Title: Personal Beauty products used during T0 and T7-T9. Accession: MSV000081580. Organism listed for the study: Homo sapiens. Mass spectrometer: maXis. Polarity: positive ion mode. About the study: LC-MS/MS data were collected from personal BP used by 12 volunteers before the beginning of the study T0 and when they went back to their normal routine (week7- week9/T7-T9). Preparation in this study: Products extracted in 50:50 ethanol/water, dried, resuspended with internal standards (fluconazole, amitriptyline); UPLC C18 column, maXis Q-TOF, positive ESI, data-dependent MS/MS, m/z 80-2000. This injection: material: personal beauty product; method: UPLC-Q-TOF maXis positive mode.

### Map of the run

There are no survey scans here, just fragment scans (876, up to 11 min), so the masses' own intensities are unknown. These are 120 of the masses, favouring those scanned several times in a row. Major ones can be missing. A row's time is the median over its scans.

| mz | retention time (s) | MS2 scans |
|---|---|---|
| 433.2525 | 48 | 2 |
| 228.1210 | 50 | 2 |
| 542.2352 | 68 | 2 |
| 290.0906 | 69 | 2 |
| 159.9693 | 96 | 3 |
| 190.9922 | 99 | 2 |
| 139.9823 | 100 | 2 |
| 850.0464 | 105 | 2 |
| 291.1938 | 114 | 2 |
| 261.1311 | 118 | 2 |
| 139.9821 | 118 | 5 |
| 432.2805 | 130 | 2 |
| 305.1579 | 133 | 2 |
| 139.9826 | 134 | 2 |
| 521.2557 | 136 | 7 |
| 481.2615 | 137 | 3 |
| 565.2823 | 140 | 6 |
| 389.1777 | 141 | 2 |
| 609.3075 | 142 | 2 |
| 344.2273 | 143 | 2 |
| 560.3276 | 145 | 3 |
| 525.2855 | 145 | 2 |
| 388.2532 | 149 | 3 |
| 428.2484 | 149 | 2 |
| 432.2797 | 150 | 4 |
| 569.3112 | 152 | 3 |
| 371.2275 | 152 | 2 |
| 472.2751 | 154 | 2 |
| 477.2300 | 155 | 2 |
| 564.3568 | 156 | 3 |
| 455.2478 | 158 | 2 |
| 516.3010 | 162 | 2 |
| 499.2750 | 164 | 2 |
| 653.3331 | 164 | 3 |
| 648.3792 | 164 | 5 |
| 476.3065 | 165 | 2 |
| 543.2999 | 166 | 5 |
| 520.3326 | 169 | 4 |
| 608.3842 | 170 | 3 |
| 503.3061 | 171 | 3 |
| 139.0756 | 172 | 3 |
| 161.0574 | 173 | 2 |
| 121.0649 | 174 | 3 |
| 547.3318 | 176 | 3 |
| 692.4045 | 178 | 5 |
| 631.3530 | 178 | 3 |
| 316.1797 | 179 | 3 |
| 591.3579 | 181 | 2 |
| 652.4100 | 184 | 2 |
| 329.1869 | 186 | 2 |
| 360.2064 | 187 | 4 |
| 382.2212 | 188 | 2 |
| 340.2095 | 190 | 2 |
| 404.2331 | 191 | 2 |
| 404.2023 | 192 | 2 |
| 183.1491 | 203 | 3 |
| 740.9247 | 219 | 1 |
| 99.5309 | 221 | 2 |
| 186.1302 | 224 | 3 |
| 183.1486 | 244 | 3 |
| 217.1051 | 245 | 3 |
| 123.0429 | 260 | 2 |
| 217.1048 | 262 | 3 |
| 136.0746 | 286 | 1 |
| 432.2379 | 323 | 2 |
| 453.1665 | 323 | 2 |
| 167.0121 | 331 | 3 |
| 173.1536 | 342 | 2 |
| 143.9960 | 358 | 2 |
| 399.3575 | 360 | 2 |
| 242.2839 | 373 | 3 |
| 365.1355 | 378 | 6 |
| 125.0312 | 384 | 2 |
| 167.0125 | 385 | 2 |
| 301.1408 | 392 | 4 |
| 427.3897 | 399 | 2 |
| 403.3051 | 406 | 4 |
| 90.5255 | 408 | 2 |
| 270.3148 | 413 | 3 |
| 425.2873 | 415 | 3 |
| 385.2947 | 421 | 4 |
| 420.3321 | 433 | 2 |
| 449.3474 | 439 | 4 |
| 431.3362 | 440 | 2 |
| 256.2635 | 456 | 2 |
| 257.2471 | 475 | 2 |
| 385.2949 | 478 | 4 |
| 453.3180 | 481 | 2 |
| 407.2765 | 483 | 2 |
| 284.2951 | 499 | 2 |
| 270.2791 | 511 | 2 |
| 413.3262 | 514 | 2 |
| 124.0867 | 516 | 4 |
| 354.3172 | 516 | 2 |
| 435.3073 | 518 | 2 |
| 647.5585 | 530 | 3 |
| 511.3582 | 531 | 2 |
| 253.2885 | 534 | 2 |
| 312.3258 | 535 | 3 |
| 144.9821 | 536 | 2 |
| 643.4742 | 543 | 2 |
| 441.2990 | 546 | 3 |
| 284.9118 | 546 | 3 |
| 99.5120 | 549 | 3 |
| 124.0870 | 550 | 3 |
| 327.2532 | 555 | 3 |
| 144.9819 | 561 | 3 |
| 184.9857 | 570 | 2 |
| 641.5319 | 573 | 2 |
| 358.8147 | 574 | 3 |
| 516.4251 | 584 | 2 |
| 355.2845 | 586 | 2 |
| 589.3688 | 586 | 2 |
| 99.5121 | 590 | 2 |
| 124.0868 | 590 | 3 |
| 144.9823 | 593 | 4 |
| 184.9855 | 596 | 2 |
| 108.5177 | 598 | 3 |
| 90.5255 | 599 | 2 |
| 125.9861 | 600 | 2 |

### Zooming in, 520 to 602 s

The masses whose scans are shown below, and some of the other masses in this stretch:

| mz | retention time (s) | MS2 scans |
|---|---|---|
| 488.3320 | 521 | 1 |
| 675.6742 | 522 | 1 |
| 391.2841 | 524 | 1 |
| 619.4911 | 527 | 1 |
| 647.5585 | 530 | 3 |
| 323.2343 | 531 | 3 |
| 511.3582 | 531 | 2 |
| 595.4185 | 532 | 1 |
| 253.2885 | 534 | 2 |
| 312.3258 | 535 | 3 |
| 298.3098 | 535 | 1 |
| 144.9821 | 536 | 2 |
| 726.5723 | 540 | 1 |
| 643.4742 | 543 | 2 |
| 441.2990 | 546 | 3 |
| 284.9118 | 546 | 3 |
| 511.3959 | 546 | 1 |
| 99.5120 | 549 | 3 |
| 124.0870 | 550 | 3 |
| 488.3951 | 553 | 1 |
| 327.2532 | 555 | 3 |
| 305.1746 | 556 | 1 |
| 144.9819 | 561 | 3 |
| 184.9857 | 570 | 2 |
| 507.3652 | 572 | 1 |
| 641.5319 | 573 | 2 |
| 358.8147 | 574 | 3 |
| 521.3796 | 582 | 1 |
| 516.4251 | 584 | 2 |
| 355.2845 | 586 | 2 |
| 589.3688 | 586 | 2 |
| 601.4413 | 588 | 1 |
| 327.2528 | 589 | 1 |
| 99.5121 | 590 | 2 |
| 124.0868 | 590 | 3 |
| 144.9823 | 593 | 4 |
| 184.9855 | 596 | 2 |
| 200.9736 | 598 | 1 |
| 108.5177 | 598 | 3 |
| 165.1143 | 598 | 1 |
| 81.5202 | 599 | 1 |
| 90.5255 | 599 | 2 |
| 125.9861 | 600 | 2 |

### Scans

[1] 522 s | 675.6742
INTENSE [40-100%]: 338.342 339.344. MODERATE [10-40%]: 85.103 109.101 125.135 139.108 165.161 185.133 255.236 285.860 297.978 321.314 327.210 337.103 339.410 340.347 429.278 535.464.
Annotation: Ion formula probably C44H87N2O2+. Another ion of the same compound would help confirm this.

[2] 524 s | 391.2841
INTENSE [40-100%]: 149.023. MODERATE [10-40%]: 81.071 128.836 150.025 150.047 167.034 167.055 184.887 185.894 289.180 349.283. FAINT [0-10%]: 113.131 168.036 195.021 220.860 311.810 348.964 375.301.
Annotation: C24H39O4+; most likely C24H38O4 as [M+H]+. No structure assigned. Confidence 0.90. Class: Benzene and substituted derivatives.
Peak formulas, by exact mass:
289.180 C18H25O3+
167.034 C8H7O4+
149.023 C8H5O3+
113.131 C8H17+
81.071 C6H9+

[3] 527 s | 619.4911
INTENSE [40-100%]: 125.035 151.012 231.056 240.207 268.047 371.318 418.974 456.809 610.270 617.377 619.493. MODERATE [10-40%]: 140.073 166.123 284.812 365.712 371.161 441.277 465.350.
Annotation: Ion formula probably C36H68NaO6+. Another ion of the same compound would help confirm this. Much of the strong signal is not assigned to this ion.

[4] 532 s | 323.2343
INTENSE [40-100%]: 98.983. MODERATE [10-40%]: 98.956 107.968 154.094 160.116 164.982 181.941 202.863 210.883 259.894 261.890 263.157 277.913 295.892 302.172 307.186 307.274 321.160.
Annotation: Ion formula probably C16H36O4P+. Much of the strong signal is not assigned to this ion.

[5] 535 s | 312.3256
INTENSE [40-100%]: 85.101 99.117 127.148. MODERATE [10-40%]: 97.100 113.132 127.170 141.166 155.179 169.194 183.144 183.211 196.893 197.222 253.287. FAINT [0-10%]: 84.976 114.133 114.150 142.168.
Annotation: Composition C20H42NO+; not identified further. Confidence 0.98.
Peak formulas, by exact mass:
253.287 C18H37+ (loss of C2H5NO)
183.211 C13H27+
169.194 C12H25+
155.179 C11H23+
127.148 C9H19+
113.132 C8H17+
99.117 C7H15+
97.100 C7H13+
85.101 C6H13+

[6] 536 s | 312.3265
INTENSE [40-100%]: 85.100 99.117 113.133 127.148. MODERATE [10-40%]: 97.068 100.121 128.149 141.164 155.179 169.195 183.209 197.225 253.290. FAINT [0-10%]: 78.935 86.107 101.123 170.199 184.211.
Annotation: Composition C20H42NO+; not identified further. Confidence 0.98.
Peak formulas, by exact mass:
253.290 C18H37+ (loss of C2H5NO)
197.225 C14H29+
183.209 C13H27+
169.195 C12H25+
155.179 C11H23+
141.164 C10H21+
127.148 C9H19+
113.133 C8H17+
99.117 C7H15+
85.100 C6H13+

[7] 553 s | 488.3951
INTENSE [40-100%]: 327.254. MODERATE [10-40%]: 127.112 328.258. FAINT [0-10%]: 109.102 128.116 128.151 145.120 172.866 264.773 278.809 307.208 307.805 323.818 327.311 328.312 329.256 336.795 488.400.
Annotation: Ion formula probably C27H54NO6+.
Peak formulas, by exact mass:
488.400 precursor
327.254 C19H35O4+
127.112 C8H15O+

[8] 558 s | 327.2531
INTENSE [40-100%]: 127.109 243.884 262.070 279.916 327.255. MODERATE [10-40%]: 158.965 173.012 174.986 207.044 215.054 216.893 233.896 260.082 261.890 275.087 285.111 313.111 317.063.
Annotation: Ion formula probably C19H35O4+. The call may need more than this one scan. Much of the strong signal is not assigned to this ion.

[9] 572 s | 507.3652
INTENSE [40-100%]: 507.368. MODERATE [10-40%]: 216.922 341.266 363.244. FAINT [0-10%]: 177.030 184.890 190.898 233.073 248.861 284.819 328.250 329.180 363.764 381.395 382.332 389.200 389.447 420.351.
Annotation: Ion formula probably C28H52NaO6+. Another ion of the same compound would help confirm this.

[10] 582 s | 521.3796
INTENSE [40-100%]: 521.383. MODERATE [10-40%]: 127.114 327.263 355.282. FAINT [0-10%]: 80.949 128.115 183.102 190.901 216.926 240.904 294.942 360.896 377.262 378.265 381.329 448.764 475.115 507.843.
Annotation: Composition C29H54NaO6+; not identified further. Another ion of the same compound would help confirm this.

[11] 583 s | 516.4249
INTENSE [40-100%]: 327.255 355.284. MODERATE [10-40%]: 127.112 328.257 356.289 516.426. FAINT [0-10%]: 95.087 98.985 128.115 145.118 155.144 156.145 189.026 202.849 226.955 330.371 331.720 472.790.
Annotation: Ion formula probably C29H58NO6+. A better scan would help confirm this. Confidence 0.73.
Peak formulas, by exact mass:
516.426 precursor
355.284 C21H39O4+
327.255 C19H35O4+
127.112 C8H15O+
95.087 C7H11+

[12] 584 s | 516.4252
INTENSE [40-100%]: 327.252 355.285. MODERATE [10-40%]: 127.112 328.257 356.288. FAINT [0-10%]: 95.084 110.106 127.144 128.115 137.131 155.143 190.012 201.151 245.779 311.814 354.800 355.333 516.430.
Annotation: C29H58NO6+; most likely C29H54O6 as [M+NH4]+. No structure assigned. Confidence 0.97. Class: Glycerolipids.
Peak formulas, by exact mass:
516.430 precursor
355.333 C26H43+
355.285 C21H39O4+
327.252 C19H35O4+
155.143 C10H19O+
127.112 C8H15O+
95.084 C7H11+

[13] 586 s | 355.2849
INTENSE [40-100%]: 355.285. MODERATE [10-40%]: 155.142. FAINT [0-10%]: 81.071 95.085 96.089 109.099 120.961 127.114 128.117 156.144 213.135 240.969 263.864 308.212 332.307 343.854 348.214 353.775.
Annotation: Ion formula probably C21H39O4+.

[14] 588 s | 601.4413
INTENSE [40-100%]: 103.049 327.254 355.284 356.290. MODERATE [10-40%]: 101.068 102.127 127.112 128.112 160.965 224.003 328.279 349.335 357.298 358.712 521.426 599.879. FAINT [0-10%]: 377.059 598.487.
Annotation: Low-mass fragments fit 103.049 C3H7N2O2+, 102.127 C6H16N+. No confident formula. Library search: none.

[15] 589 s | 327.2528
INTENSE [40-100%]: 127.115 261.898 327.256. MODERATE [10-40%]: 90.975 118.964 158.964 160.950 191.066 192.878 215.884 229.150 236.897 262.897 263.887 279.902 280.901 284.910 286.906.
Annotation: Composition C19H35O4+; not identified further. A better scan would help confirm this. Much of the strong signal is not assigned to this ion.

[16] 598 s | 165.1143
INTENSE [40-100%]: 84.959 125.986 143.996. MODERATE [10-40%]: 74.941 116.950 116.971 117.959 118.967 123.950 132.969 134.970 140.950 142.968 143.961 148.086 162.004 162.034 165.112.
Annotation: Ion formula probably C8H13N4+. A better scan would help confirm this. Much of the strong signal is not assigned to this ion.

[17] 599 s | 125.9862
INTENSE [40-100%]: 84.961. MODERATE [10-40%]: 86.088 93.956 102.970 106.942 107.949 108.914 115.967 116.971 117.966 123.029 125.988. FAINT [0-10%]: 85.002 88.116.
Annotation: Likely calcium adduct ion: CaC3H4NO2+. A better scan would help confirm this. Confidence 0.64.

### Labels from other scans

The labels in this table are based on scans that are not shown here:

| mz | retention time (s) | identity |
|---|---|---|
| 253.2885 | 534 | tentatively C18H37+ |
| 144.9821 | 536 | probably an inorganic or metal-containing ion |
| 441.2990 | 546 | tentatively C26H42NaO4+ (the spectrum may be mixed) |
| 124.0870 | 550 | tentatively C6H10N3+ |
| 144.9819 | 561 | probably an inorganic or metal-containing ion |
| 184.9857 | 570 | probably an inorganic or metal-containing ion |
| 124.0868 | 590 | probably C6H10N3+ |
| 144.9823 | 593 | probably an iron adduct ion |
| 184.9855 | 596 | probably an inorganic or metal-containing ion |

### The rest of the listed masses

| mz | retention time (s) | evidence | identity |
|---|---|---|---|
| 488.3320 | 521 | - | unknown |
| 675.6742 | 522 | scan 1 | tentatively C44H87N2O2+ |
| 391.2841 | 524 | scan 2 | probably C24H38O4 [M+H]+ |
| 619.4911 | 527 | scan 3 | tentatively C36H68NaO6+ (the spectrum may be mixed) |
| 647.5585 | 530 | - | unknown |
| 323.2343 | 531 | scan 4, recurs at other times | tentatively C16H36O4P+ (the spectrum may be mixed) (perhaps background, or a peak's tail) |
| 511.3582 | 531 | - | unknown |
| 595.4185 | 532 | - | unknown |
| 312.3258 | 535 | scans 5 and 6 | C20H42NO+ |
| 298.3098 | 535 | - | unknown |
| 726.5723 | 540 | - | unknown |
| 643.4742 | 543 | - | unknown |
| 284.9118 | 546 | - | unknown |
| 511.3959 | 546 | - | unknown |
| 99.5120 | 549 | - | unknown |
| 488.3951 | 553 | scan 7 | tentatively C27H54NO6+ |
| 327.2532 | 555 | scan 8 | tentatively C19H35O4+ (the spectrum may be mixed) |
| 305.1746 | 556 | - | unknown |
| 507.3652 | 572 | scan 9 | tentatively C28H52NaO6+ |
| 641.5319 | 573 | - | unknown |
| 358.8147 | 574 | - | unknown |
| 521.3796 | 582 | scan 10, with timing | probably [M+Na]+ of the molecule that gives 516.4251 (C29H54O6) |
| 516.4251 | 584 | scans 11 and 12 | probably C29H54O6 [M+NH4]+ |
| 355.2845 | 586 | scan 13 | tentatively C21H39O4+ |
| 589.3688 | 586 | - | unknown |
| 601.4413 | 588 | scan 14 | unknown |
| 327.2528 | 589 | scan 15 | probably C19H35O4+ (the spectrum may be mixed) |
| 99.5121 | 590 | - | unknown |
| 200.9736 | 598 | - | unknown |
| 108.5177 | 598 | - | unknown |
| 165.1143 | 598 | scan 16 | tentatively C8H13N4+ (the spectrum may be mixed) |
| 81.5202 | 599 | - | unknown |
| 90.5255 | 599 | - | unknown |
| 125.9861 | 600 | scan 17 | probably a calcium adduct ion |

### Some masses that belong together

- At 584 s, 2 masses probably come from one molecule, C29H54O6: 516.4251 [M+NH4]+ and 521.3796 [M+Na]+.